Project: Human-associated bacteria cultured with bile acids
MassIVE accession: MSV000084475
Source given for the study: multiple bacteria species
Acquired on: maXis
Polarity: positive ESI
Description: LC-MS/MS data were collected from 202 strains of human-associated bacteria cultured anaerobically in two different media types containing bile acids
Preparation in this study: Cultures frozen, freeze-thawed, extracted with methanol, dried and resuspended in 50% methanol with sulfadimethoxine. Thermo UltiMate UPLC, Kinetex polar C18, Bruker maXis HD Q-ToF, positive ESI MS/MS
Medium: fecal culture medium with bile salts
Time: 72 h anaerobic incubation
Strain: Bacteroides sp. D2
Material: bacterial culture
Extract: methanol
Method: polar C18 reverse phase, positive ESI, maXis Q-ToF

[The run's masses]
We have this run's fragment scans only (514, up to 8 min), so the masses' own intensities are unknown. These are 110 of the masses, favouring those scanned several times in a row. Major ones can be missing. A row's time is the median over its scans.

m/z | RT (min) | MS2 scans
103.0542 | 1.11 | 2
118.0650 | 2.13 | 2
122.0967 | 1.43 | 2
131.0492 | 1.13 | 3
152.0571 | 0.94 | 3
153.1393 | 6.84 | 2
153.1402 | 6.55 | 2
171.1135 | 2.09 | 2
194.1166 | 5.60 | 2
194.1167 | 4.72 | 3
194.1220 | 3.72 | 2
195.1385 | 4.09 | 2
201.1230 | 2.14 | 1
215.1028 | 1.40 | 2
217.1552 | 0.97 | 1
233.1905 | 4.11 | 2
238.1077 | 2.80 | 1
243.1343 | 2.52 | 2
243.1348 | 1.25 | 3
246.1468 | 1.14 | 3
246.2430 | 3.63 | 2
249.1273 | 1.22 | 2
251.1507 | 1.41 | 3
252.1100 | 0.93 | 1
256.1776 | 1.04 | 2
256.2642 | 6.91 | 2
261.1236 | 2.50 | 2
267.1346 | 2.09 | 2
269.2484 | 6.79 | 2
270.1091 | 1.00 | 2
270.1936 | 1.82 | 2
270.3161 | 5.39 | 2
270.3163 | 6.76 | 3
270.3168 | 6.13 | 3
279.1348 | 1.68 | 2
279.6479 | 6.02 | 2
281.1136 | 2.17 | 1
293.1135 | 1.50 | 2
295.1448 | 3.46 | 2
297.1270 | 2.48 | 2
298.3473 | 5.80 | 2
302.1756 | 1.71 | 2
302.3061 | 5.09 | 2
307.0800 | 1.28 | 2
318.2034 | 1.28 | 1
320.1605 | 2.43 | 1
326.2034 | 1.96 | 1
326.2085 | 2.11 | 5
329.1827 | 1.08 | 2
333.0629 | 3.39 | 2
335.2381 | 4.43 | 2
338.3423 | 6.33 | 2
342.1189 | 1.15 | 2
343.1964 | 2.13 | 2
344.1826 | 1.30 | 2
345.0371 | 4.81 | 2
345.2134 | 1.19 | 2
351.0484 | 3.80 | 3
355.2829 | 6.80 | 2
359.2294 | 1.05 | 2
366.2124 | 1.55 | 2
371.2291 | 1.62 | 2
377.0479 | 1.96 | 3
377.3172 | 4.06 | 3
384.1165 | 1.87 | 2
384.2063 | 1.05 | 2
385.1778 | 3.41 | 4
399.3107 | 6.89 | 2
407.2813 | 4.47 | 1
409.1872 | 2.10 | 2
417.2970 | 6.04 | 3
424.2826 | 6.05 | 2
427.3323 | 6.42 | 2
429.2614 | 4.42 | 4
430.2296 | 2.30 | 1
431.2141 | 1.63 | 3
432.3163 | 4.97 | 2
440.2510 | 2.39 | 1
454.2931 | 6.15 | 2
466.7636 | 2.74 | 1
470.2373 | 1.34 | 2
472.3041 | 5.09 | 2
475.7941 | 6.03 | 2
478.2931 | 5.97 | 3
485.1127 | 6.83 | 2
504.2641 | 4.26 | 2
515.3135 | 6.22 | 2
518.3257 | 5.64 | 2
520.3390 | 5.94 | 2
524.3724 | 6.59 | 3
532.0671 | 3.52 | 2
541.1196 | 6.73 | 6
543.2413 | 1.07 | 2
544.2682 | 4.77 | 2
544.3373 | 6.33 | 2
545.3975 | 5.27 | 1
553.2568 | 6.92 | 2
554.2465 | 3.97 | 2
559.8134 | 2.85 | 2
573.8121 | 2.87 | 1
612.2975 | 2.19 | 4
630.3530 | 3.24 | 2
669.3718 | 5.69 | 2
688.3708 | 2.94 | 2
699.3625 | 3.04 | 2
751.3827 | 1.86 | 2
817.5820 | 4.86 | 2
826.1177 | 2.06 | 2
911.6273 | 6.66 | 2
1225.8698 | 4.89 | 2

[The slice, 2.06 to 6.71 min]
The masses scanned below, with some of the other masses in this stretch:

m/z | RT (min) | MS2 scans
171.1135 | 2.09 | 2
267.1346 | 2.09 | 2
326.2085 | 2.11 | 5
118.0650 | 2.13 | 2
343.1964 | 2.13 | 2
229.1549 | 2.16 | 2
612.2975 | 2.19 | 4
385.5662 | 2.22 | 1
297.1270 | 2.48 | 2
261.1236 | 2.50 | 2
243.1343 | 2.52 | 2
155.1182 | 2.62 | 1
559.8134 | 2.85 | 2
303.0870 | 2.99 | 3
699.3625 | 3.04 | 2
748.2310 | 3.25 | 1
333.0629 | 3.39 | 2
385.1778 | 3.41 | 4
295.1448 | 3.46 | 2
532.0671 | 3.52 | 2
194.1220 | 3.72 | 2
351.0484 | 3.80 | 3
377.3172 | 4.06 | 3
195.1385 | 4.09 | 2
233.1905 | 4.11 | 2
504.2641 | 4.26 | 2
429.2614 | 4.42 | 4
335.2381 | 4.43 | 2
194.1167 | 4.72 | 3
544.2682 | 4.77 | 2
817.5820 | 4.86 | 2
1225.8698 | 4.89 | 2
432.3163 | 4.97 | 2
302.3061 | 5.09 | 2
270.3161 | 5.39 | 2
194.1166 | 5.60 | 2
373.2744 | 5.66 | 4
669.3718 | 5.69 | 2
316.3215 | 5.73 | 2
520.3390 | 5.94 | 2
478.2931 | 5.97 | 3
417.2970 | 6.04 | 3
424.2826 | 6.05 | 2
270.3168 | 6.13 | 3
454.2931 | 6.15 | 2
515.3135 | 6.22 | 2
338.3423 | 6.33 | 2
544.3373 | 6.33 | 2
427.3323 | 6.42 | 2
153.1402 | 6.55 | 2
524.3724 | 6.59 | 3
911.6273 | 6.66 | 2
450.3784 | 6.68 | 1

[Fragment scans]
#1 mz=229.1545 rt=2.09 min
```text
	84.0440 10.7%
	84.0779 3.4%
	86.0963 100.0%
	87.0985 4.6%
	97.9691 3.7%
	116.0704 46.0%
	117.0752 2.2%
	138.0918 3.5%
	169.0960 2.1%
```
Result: Likely formula C11H20N2O3 ([M+H]+, ion C11H21N2O3+). Likely class: Carboxylic acids and derivatives.
Ranked candidates for C11H20N2O3 [M+H]+:
  H-Ile-Pro-OH, CCC(C)C(N)C(=O)N1CCCC1C(=O)O: 18%
  Leucylproline, CC(C)CC(N)C(=O)N1CCCC1C(=O)O: 14%
  not listed: 68%
Annotated peaks:
  m/z 84.0440 C4H6NO+
  m/z 86.0963 C5H12N+
  m/z 116.0704 C5H10NO2+

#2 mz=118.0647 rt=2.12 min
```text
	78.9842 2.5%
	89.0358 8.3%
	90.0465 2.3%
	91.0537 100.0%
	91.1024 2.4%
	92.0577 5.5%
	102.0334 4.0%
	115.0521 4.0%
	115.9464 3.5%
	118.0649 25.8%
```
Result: Ion formula C8H8N+; adduct and structure open.
Annotated peaks:
  m/z 91.0537 C7H7+ loss of HCN
  m/z 118.0649 precursor

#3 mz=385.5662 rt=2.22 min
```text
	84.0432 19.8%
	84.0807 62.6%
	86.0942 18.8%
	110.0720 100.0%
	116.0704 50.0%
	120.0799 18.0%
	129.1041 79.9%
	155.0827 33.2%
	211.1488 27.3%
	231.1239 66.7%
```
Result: Fragments with one fitting formula: 116.0704 C5H10NO2+, 84.0807 C5H10N+. Often a marker: 84.0807 (lysine or pipecolate immonium); isomers are possible.

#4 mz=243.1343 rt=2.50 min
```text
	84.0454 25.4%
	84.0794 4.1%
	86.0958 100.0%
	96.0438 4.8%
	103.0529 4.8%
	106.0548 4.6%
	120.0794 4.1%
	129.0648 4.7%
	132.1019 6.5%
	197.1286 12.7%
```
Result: Ion formula C11H19N2O4+; adduct and structure open. Likely class: Carboxylic acids and derivatives.
Annotated peaks:
  m/z 84.0454 C4H6NO+
  m/z 86.0958 C5H12N+
  m/z 96.0438 C5H6NO+
  m/z 132.1019 C6H14NO2+
  m/z 197.1286 C10H17N2O2+ loss of CH2O2

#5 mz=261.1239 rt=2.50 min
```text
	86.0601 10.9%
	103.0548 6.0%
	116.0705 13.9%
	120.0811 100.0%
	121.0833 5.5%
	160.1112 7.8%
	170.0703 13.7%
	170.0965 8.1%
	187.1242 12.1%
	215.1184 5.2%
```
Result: Ion formula C14H17N2O3+; adduct and structure open. Likely class: Carboxylic acids and derivatives.
Annotated peaks:
  m/z 86.0601 C4H8NO+
  m/z 103.0548 C8H7+
  m/z 116.0705 C5H10NO2+
  m/z 120.0811 C8H10N+
  m/z 160.1112 C11H14N+
  m/z 170.0965 C12H12N+ loss of C2H5NO3
  m/z 187.1242 C12H15N2+ loss of C2H2O3
  m/z 215.1184 C13H15N2O+ loss of CH2O2

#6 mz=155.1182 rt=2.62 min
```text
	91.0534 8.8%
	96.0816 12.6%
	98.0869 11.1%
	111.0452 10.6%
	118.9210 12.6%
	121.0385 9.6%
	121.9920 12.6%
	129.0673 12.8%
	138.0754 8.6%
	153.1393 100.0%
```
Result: Best ion formula, uncertain: C8H15N2O+. This scan alone may not settle the call. Some main peaks are unassigned, so the spectrum may be mixed.

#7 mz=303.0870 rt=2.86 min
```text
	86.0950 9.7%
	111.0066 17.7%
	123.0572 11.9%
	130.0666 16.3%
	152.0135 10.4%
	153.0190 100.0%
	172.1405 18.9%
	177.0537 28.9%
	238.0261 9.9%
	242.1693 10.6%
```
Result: Ion formula C16H15O6+; adduct and structure open.
Ranked candidates for C16H14O6 [M+H]+:
  homoeriodictyol chalcone, COc1cc(C=CC(=O)c2c(O)cc(O)cc2O)ccc1O: 8%
  COc1ccc(C=CC(=O)c2c(O)cc(O)cc2O)cc1O: 4%
  not listed: 88%
Annotated peaks:
  m/z 153.0190 C7H5O4+
  m/z 177.0537 C10H9O3+

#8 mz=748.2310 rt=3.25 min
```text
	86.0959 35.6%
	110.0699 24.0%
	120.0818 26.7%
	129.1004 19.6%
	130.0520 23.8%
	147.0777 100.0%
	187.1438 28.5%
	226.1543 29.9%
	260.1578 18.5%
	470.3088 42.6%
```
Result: Fragments with one fitting formula: 120.0818 C8H10N+, 86.0959 C5H12N+. Often a marker: 120.0818 (phenylalanine immonium), 86.0959 (leucine or isoleucine immonium); isomers are possible.

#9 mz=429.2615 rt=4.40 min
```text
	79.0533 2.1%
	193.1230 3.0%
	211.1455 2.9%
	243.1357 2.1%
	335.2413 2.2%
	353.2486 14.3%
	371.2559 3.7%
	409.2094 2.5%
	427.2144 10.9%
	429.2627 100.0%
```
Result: Ion formula C24H38NaO5+; adduct and structure open.
Annotated peaks:
  m/z 79.0533 C6H7+
  m/z 193.1230 C12H17O2+
  m/z 243.1357 C14H20NaO2+
  m/z 353.2486 C24H33O2+
  m/z 371.2559 C22H36NaO3+ loss of C2H2O2
  m/z 429.2627 precursor

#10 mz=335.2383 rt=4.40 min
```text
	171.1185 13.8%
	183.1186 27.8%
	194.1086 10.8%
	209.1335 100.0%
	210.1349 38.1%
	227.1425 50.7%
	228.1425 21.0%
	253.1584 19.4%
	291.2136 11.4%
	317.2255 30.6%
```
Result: Ion formula C24H31O+; adduct and structure open. Possibly formed in the source.
Annotated peaks:
  m/z 194.1086 C15H14+•
  m/z 209.1335 C16H17+
  m/z 227.1425 C16H19O+
  m/z 253.1584 C18H21O+ loss of C6H10
  m/z 317.2255 C24H29+ loss of H2O

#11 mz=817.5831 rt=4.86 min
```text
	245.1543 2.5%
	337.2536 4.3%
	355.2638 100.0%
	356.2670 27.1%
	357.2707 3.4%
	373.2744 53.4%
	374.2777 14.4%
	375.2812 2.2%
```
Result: Ion formula C48H81O10+; adduct and structure open. Likely class: Steroids and steroid derivatives.
Annotated peaks:
  m/z 337.2536 C24H33O+
  m/z 355.2638 C24H35O2+
  m/z 373.2744 C24H37O3+

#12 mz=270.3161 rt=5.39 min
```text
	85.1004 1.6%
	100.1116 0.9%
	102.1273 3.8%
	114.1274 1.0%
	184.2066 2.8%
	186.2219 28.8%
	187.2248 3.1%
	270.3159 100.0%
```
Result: Ion formula C18H40N+; adduct and structure open. Likely class: Organonitrogen compounds.
Annotated peaks:
  m/z 85.1004 C6H13+
  m/z 102.1273 C6H16N+
  m/z 184.2066 C12H26N+ loss of C6H14
  m/z 186.2219 C12H28N+ loss of C6H12
  m/z 270.3159 precursor

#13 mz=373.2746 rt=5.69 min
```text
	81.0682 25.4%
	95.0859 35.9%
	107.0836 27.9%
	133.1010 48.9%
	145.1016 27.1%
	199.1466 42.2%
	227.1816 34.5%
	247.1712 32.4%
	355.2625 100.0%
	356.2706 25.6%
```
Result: cholic acid, CC(CCC(=O)O)C1CCC2C3C(O)CC4CC(O)CCC4(C)C3CC(O)C12C or a close isomer (C24H40O5, [M+H-2H2O]+).
Ranked candidates for C24H40O5 [M+H-2H2O]+:
  cholic acid, CC(CCC(=O)O)C1CCC2C3C(O)CC4CC(O)CCC4(C)C3CC(O)C12C: 28%
  CC(CCC(=O)O)C1CCC2C3C(O)CC4(O)CCCCC4(C)C3CC(O)C12C: 6%
  3alpha,12alpha,15alpha-Trihydroxy-5beta-cholan-24-oic Acid, CC(CCC(=O)O)C1CC(O)C2C3CCC4CC(O)CCC4(C)C3CC(O)C12C: 5%
  CC(CCC(=O)O)C1CCC2C3CCC4(O)CC(O)CCC4(C)C3CC(O)C12C: 5%
  CC(CCC(=O)O)C1CC2C3C(O)CC4CC(O)CCC4(C)C3CC(O)C2(C)C1: 4%
  not listed: 52%
Annotated peaks:
  m/z 95.0859 C7H11+
  m/z 133.1010 C10H13+
  m/z 145.1016 C11H13+
  m/z 247.1712 C16H23O2+
  m/z 355.2625 C24H35O2+ loss of H2O
  m/z 356.2706 C24H36O2+•

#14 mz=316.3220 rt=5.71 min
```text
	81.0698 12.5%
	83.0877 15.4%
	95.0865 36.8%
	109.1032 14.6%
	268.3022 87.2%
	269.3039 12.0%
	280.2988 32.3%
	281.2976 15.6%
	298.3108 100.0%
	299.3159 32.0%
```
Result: Ion formula C19H42NO2+; adduct and structure open.
Annotated peaks:
  m/z 81.0698 C6H9+
  m/z 95.0865 C7H11+
  m/z 280.2988 C19H38N+ loss of 2 H2O
  m/z 298.3108 C19H40NO+ loss of H2O

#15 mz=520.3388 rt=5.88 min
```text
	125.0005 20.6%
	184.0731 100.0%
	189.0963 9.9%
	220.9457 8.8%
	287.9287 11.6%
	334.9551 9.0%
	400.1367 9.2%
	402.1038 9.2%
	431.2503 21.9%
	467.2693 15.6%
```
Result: Ion formula C26H51NO7P+; adduct and structure open. Likely class: Glycerophospholipids.
Annotated peaks:
  m/z 125.0005 C2H6O4P+
  m/z 184.0731 C5H15NO4P+

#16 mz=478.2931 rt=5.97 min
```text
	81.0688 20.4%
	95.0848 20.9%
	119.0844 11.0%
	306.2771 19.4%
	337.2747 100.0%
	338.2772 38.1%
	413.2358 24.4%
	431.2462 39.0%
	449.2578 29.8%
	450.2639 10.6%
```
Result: Fragments are those of a lysophosphatidylethanolamine. Mass fits LPE 18:2, C23H44NO7P, as [M+H]+. Double-bond position and branching are not determined.
Annotated peaks:
  m/z 95.0848 C7H11+
  m/z 337.2747 C21H37O3+
  m/z 431.2462 C21H38NO6P+•

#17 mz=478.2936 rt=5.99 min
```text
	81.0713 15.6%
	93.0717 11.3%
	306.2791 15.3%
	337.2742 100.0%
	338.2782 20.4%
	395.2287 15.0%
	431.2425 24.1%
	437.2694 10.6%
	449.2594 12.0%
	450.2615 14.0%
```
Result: [M+H]+ of LPE 18:2, C23H44NO7P (rule-based lipid annotation).
Annotated peaks:
  m/z 306.2791 C20H36NO+
  m/z 337.2742 C21H37O3+
  m/z 431.2425 C21H38NO6P+•
  m/z 437.2694 C21H42O7P+ loss of C2H3N
  m/z 450.2615 C21H41NO7P+ loss of C2H4

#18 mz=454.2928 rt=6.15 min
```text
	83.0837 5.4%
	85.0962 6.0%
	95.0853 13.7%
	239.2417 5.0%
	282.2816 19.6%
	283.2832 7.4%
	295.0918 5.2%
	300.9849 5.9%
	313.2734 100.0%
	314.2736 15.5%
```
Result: Lipid: LPE 16:0 (C21H44NO7P, [M+H]+).
Annotated peaks:
  m/z 95.0853 C7H11+
  m/z 313.2734 C19H37O3+

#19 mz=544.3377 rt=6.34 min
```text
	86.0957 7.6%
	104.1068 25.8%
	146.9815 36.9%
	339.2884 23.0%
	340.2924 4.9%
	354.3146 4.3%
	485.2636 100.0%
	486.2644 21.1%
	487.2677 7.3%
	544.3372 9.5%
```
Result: Likely formula C26H52NO7P ([M+Na]+, ion C26H52NNaO7P+). Likely class: Glycerophospholipids.
Annotated peaks:
  m/z 86.0957 C5H12N+
  m/z 104.1068 C5H14NO+
  m/z 146.9815 C2H5NaO4P+
  m/z 485.2636 C23H43NaO7P+ loss of C3H9N
  m/z 544.3372 precursor

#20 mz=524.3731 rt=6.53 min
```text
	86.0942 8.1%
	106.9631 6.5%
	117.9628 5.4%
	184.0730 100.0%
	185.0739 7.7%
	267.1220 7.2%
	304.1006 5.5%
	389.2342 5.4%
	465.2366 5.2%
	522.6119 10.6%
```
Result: Ion formula C26H55NO7P+; adduct and structure open.
Annotated peaks:
  m/z 184.0730 C5H15NO4P+

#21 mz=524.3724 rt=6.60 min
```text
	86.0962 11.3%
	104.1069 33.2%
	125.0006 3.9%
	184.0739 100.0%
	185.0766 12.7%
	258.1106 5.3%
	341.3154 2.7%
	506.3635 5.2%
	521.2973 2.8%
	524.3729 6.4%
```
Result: Fragments are those of a lysophosphatidylcholine. Mass fits LPC 18:0, C26H54NO7P, as [M+H]+. The spectrum gives chain length, not branching or attachment site.
Annotated peaks:
  m/z 86.0962 C5H12N+
  m/z 104.1069 C5H14NO+
  m/z 184.0739 C5H15NO4P+
  m/z 258.1106 C8H21NO6P+
  m/z 506.3635 C26H53NO6P+ loss of H2O
  m/z 524.3729 precursor

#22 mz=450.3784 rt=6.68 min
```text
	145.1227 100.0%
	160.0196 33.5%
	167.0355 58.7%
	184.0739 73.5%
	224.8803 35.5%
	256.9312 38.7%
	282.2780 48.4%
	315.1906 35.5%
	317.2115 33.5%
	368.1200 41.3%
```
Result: Unknown.

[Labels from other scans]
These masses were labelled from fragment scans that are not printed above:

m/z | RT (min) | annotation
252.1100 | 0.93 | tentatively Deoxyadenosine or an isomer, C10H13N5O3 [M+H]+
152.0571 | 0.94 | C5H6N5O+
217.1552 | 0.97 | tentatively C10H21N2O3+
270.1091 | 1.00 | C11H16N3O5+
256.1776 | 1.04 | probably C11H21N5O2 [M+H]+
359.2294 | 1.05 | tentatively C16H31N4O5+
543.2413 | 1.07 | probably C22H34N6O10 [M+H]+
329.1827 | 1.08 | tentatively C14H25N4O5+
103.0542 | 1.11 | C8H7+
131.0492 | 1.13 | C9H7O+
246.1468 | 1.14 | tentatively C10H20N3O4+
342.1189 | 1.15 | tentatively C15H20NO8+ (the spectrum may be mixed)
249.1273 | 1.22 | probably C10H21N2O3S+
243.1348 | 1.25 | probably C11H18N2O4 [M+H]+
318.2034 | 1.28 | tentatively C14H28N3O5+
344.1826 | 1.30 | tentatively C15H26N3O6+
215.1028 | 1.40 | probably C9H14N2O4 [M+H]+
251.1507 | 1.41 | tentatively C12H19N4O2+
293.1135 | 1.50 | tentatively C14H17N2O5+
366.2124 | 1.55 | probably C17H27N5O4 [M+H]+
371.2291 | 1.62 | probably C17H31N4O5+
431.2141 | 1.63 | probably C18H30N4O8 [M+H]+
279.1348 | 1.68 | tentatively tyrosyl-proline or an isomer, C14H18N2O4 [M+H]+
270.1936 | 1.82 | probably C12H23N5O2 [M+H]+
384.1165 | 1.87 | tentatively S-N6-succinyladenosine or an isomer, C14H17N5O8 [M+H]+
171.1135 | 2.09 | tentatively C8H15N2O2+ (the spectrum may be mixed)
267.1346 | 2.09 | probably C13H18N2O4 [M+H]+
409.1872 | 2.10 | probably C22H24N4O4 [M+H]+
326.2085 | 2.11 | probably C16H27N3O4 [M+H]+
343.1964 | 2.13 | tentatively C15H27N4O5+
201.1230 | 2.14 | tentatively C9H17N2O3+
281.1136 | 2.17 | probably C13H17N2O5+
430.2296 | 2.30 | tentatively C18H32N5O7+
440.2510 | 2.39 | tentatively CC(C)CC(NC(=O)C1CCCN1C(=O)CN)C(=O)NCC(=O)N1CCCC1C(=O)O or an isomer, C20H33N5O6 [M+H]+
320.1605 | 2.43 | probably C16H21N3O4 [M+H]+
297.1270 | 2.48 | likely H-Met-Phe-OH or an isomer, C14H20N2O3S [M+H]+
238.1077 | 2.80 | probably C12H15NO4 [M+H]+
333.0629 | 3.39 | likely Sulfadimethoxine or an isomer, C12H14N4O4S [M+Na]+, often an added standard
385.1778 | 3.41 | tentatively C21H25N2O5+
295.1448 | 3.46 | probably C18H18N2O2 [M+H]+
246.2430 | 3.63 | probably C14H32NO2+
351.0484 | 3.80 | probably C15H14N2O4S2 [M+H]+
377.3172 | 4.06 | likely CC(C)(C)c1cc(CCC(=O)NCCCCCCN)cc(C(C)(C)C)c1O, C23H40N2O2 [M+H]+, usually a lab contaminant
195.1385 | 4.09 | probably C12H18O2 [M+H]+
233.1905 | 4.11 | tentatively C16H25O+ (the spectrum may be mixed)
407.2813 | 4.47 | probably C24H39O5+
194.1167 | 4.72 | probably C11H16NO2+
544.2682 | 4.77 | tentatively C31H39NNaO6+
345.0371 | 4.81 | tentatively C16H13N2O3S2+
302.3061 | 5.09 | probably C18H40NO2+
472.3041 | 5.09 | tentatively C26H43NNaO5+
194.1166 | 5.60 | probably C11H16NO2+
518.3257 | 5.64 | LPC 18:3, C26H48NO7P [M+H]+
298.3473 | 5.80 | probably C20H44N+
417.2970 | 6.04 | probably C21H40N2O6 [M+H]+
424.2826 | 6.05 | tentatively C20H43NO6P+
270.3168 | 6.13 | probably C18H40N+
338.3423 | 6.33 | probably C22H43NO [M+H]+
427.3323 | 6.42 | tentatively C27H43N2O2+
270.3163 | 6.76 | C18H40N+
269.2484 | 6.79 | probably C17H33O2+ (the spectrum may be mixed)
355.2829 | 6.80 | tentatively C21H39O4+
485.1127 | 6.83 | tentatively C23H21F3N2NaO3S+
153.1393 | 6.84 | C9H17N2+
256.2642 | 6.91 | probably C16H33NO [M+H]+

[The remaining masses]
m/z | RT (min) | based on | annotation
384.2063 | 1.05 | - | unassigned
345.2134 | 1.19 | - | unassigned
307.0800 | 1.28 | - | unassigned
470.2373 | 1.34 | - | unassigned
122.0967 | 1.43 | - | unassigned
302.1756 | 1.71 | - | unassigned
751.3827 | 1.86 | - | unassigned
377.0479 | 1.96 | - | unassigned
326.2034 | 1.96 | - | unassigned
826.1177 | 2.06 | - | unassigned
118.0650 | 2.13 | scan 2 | C8H8N+
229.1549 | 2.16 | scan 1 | probably C11H20N2O3 [M+H]+
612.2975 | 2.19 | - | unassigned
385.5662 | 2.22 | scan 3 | unassigned
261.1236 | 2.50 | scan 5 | C14H17N2O3+
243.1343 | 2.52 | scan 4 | C11H19N2O4+
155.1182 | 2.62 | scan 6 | tentatively C8H15N2O+ (the spectrum may be mixed)
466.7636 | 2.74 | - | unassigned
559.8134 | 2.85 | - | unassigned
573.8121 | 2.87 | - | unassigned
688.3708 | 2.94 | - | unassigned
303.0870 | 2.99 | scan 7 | C16H15O6+
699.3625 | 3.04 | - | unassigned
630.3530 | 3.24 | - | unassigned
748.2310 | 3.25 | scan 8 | unassigned
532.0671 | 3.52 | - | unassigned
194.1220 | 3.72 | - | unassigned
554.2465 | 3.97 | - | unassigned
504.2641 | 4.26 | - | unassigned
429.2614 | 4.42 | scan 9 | C24H38NaO5+
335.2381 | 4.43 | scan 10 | C24H31O+
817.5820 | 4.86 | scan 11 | C48H81O10+
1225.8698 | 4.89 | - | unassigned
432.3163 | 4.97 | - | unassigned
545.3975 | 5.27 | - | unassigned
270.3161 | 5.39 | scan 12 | C18H40N+
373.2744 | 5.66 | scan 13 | cholic acid or an isomer, C24H40O5 [M+H-2H2O]+
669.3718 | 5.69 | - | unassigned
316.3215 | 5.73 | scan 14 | C19H42NO2+
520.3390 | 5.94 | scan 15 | C26H51NO7P+
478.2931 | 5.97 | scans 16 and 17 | LPE 18:2, C23H44NO7P [M+H]+
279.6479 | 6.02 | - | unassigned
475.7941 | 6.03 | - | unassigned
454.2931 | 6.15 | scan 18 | LPE 16:0, C21H44NO7P [M+H]+
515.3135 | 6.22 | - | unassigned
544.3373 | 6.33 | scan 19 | probably C26H52NO7P [M+Na]+
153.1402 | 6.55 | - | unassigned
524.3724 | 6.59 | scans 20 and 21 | LPC 18:0, C26H54NO7P [M+H]+
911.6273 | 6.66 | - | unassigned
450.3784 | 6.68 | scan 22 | unassigned
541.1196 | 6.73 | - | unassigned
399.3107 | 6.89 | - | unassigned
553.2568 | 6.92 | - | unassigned